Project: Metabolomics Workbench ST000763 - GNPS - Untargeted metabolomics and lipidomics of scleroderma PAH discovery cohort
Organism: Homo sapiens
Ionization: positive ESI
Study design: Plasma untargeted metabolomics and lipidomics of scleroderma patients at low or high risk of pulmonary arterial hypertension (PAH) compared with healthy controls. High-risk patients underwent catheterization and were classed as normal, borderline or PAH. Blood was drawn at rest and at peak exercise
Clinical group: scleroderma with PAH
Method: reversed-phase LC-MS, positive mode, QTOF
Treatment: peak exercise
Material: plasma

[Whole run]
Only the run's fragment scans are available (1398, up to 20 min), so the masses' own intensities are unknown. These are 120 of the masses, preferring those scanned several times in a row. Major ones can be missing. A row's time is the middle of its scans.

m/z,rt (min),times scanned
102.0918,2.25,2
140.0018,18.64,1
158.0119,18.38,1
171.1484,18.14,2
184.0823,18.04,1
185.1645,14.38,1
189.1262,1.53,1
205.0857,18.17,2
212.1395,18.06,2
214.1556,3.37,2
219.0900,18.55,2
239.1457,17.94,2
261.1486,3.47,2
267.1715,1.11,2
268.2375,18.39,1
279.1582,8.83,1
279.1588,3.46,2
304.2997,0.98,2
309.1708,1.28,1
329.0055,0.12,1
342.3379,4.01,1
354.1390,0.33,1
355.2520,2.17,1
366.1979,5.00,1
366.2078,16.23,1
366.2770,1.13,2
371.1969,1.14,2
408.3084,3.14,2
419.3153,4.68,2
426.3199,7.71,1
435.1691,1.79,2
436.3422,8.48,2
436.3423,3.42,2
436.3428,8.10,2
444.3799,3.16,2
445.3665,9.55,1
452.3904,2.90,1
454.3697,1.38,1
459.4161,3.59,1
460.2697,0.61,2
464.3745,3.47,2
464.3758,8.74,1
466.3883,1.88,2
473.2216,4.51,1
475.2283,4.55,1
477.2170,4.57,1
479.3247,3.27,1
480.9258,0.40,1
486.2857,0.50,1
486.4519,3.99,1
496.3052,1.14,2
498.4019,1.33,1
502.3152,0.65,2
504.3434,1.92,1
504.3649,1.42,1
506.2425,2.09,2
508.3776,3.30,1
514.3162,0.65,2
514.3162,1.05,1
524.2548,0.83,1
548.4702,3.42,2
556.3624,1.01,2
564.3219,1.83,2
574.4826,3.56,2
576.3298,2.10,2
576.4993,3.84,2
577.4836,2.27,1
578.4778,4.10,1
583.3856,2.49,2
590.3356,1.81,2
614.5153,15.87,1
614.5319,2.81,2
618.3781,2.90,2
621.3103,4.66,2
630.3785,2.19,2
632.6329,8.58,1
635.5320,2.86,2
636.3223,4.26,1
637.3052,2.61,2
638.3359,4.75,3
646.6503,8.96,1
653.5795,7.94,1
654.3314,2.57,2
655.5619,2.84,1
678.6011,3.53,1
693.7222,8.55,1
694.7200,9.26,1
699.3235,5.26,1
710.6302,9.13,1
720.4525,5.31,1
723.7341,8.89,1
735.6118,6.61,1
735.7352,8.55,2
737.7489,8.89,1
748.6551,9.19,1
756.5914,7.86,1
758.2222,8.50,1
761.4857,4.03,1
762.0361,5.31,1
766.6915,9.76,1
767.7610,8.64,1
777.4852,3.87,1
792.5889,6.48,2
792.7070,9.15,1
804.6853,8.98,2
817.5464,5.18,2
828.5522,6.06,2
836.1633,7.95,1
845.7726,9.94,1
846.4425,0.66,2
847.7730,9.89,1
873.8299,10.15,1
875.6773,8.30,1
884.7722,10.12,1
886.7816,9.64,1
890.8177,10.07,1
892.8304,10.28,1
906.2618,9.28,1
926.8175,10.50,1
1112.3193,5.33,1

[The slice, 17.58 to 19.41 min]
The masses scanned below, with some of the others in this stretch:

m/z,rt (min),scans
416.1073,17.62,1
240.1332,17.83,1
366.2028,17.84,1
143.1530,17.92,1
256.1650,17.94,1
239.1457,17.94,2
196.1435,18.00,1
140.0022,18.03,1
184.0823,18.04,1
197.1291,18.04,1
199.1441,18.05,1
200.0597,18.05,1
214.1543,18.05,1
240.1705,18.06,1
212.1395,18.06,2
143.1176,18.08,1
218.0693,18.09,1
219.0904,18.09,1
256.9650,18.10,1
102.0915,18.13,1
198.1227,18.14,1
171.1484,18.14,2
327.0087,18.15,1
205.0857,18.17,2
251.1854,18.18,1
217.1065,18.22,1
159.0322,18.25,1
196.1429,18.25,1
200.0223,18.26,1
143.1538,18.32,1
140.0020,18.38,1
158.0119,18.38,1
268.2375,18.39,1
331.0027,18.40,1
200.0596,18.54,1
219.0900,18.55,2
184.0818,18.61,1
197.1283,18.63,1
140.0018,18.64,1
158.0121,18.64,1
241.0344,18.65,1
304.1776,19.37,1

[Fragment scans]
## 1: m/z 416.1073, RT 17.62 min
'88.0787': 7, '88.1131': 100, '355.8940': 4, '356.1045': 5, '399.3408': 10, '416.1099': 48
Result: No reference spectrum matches. Ranked ion formulas (unconfirmed): C23H18N3O3S+, score 0.16. Fragments with one fitting formula: 88.1131 C5H14N+.

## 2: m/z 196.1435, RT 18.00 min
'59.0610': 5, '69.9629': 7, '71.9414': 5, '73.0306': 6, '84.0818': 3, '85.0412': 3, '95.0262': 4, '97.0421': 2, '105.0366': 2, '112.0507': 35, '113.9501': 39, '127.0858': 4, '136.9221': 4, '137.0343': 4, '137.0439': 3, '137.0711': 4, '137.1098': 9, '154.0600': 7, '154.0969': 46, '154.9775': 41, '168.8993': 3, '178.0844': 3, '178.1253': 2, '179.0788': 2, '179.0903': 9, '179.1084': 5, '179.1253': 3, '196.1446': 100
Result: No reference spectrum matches. Formula: undetermined. Mass differences fit C3H6 to 154.0969. Fragments with one fitting formula: 84.0818 C5H10N+, 59.0610 C2H7N2+.

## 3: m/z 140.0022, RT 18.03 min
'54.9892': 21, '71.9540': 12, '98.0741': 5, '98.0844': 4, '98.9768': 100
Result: Likely inorganic or metal-containing ion. Estimated probability 0.80.

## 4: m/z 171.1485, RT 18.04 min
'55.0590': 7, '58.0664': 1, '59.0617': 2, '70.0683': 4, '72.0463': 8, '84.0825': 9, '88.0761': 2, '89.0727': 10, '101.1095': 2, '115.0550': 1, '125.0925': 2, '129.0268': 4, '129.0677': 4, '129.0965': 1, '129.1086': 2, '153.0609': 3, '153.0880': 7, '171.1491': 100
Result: C9H19N2O+; most likely C9H18N2O as [M+H]+. No structure assigned.

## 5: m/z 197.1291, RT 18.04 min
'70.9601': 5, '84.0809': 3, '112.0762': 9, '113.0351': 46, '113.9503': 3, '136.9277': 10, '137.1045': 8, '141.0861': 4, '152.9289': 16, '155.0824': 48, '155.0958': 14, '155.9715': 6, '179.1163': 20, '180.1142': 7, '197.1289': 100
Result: C10H17N2O2+; most likely C10H16N2O2 as [M+H]+. No structure assigned. A better scan would help confirm this. Estimated probability 0.78.
Peaks: 84.0809: C5H10N+ loss of C5H7NO2 | 112.0762: C6H10NO+ loss of C4H7NO | 113.0351: C4H5N2O2+ loss of C6H12 | 155.0824: C7H11N2O2+ loss of C3H6 | 197.1289: precursor

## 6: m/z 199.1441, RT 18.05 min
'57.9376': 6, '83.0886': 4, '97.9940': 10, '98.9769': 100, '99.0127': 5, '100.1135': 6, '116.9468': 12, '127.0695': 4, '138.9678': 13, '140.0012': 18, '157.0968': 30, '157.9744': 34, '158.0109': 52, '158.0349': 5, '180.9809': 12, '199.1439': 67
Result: Ion formula probably C10H19N2O2+. A better scan would help confirm this. Some main peaks are unassigned, so the spectrum may be mixed.

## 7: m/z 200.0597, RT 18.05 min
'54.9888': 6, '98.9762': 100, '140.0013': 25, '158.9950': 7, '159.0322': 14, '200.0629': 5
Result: Probably not a sample metabolite as such: calcium adduct ion, CaC7H14NO3+. Estimated probability 0.58.

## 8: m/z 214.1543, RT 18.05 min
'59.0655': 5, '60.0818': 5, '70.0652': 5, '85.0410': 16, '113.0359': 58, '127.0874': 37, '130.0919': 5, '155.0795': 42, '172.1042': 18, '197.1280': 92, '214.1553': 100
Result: Ion formula probably C10H20N3O2+. A better scan would help confirm this.

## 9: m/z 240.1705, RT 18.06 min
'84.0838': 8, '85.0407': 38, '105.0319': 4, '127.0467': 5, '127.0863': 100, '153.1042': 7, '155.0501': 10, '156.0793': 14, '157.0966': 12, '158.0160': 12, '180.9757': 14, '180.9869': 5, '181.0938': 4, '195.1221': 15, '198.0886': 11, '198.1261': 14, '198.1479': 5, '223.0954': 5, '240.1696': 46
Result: Ion formula probably C12H22N3O2+. Another ion of the same compound would help confirm this. Estimated probability 0.51.
Peaks: 85.0407: C3H5N2O+ loss of C9H17NO | 127.0863: C6H11N2O+ loss of C6H11NO | 157.0966: C7H13N2O2+ loss of C5H9N | 240.1696: precursor

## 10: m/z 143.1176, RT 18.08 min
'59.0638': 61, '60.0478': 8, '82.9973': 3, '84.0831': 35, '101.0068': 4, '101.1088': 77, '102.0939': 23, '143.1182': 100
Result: Ion formula probably C7H15N2O+. This spectrum alone may not be enough to confirm it.

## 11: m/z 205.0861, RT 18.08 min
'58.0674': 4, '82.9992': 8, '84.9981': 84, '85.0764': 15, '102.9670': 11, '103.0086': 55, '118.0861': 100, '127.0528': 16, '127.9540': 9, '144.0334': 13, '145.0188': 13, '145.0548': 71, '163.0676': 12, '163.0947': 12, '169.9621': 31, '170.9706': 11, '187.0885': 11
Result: Probably not a sample metabolite as such: calcium adduct ion, CaC6H17N2O3+. A better scan would help confirm this. Estimated probability 0.71.

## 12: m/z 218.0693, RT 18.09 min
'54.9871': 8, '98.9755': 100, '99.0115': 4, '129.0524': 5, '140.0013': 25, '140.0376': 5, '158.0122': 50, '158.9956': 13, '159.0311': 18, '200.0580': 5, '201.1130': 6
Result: Probably not a sample metabolite as such: calcium adduct ion, CaC7H16NO4+. Estimated probability 0.62.

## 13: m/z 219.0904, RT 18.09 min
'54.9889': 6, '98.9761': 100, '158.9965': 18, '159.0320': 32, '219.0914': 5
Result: Likely metal adduct ion. Estimated probability 0.71.

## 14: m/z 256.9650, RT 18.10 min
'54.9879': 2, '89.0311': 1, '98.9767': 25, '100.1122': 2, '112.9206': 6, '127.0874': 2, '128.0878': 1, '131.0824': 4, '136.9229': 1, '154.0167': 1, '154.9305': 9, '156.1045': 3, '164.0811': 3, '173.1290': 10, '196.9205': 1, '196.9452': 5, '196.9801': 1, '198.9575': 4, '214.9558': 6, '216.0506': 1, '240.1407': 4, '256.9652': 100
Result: Likely inorganic or metal-containing ion. Estimated probability 0.80.

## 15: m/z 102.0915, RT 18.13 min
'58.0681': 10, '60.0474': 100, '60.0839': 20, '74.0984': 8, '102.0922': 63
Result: Ion formula probably C5H12NO+.

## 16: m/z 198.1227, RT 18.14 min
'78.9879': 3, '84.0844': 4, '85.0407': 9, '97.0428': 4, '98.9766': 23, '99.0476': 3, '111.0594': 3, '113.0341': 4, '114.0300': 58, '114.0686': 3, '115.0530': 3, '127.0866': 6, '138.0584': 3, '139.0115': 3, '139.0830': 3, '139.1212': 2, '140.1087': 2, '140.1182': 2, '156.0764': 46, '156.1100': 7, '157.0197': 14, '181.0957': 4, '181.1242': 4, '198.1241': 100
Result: C9H16N3O2+; most likely C9H15N3O2 as [M+H]+. No structure assigned. Estimated probability 0.82.
Peaks: 85.0407: C3H5N2O+ loss of C6H11NO | 113.0341: C4H5N2O2+ loss of C5H11N | 114.0300: C3H4N3O2+ loss of C6H12 | 127.0866: C6H11N2O+ loss of C3H5NO | 140.1182: C7H14N3+ loss of C2H2O2 | 156.0764: C6H10N3O2+ loss of C3H6 | 198.1241: precursor

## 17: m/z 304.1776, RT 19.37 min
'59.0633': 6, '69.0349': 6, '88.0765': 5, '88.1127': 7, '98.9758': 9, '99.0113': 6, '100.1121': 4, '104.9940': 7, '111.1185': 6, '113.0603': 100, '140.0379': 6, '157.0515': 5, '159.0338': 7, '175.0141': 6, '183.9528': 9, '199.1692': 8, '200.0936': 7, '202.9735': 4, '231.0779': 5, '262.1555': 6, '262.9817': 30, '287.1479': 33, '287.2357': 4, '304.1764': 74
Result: [M+NH4]+ of C14H22O6, probably C=C(C)C(=O)OCCOCCOCCOC(=O)C(=C)C. Estimated probability 0.72.
Peaks: 113.0603: C6H9O2+ (piece *CCOC(=O)C(=C)C) | 199.1692: C12H23O2+ loss of C2H3NO4 | 287.1479: C14H23O6+ loss of NH3 | 304.1764: precursor
Candidates for C14H22O6 [M+NH4]+, with the chance of each: C=C(C)C(=O)OCCOCCOCCOC(=O)C(=C)C (72%) | none of these (28%)

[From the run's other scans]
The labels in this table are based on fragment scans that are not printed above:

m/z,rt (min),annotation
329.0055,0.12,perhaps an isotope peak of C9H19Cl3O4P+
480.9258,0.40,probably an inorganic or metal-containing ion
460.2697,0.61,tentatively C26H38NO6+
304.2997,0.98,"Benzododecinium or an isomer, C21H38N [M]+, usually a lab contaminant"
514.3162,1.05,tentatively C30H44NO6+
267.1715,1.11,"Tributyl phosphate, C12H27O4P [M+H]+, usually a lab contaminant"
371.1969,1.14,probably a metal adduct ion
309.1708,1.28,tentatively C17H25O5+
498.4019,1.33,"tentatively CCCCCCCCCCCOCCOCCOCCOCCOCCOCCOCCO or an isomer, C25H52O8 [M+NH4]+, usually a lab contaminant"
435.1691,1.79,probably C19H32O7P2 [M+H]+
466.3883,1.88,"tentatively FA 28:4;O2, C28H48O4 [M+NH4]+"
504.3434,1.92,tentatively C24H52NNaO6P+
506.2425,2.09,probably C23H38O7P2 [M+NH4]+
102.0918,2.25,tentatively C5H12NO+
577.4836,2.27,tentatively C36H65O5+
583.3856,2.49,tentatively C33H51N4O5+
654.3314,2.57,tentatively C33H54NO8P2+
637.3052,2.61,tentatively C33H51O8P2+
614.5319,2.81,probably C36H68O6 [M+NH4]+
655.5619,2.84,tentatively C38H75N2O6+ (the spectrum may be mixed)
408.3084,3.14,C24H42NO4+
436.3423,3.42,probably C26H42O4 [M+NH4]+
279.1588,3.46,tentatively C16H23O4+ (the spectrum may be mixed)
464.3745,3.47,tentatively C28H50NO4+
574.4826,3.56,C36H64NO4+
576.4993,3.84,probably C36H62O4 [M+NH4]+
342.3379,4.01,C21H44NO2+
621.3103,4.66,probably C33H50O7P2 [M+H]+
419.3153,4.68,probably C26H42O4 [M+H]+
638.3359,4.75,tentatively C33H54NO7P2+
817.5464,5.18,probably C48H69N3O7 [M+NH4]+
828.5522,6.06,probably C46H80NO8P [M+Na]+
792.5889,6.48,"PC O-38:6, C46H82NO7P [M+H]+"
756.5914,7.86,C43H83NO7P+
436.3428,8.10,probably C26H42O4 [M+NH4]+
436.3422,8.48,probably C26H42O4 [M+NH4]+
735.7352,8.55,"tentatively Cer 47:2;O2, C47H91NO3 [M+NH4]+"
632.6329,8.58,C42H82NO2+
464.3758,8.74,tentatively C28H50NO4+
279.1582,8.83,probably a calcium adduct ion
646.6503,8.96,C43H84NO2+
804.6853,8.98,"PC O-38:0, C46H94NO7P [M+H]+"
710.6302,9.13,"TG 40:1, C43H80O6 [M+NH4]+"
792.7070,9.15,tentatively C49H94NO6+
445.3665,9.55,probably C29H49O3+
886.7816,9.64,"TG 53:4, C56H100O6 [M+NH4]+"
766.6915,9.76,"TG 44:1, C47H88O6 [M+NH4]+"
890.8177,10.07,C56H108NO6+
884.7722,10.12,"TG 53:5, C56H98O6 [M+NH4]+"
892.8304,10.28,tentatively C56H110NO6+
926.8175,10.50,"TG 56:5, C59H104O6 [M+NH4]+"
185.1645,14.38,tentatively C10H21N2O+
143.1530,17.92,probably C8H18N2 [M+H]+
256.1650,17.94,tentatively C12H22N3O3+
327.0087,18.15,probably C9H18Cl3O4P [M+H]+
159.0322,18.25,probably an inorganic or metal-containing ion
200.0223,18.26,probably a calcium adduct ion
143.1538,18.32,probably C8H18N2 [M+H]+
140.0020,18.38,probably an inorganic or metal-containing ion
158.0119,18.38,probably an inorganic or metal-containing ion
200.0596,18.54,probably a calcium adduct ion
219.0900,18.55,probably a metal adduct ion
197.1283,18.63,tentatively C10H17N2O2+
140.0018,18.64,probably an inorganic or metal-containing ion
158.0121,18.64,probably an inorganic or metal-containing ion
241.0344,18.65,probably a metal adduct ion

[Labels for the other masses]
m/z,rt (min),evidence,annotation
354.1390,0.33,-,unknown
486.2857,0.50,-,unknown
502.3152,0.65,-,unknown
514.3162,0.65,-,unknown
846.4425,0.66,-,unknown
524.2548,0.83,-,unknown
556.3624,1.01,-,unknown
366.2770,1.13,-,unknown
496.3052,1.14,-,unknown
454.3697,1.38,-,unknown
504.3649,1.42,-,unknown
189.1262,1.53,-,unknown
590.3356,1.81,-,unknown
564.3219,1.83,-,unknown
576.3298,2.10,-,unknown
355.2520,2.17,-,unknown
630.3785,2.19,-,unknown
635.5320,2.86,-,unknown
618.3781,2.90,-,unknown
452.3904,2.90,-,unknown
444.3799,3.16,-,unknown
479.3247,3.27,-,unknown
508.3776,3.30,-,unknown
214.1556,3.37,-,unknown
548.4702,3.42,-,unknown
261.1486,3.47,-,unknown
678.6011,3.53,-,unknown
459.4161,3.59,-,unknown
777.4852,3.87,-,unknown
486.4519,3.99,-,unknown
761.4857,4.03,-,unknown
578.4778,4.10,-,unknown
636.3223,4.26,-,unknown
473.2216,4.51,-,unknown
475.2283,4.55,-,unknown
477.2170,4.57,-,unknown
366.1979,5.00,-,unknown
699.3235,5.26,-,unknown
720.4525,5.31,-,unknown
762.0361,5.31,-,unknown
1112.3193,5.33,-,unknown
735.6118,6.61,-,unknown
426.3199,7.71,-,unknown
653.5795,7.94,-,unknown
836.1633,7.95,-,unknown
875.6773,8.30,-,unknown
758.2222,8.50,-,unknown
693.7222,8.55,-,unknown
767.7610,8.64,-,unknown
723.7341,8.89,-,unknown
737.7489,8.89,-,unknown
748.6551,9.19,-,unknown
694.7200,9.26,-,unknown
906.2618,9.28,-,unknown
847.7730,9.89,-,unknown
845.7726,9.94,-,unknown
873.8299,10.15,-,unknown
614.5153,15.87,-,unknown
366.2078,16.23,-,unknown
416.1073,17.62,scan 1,unknown
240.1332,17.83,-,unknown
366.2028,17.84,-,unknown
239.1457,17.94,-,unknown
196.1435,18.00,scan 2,unknown
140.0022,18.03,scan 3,probably an inorganic or metal-containing ion
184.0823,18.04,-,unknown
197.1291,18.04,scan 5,probably C10H16N2O2 [M+H]+
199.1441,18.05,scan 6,tentatively C10H19N2O2+ (the spectrum may be mixed)
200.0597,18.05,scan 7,probably a calcium adduct ion
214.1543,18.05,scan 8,tentatively C10H20N3O2+
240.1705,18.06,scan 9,tentatively C12H22N3O2+
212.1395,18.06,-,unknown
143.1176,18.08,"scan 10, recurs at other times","tentatively C7H15N2O+ (perhaps background, or a peak's tail)"
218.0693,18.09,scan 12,probably a calcium adduct ion
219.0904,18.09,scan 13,probably a metal adduct ion
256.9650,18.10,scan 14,probably an inorganic or metal-containing ion
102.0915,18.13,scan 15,tentatively C5H12NO+
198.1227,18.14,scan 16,probably C9H15N3O2 [M+H]+
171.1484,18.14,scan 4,probably C9H18N2O [M+H]+
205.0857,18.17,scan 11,probably a calcium adduct ion
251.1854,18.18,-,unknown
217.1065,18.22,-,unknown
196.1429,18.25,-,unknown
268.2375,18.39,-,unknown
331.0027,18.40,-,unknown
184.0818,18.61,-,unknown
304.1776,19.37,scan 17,"likely C=C(C)C(=O)OCCOCCOCCOC(=O)C(=C)C, C14H22O6 [M+NH4]+, usually a lab contaminant"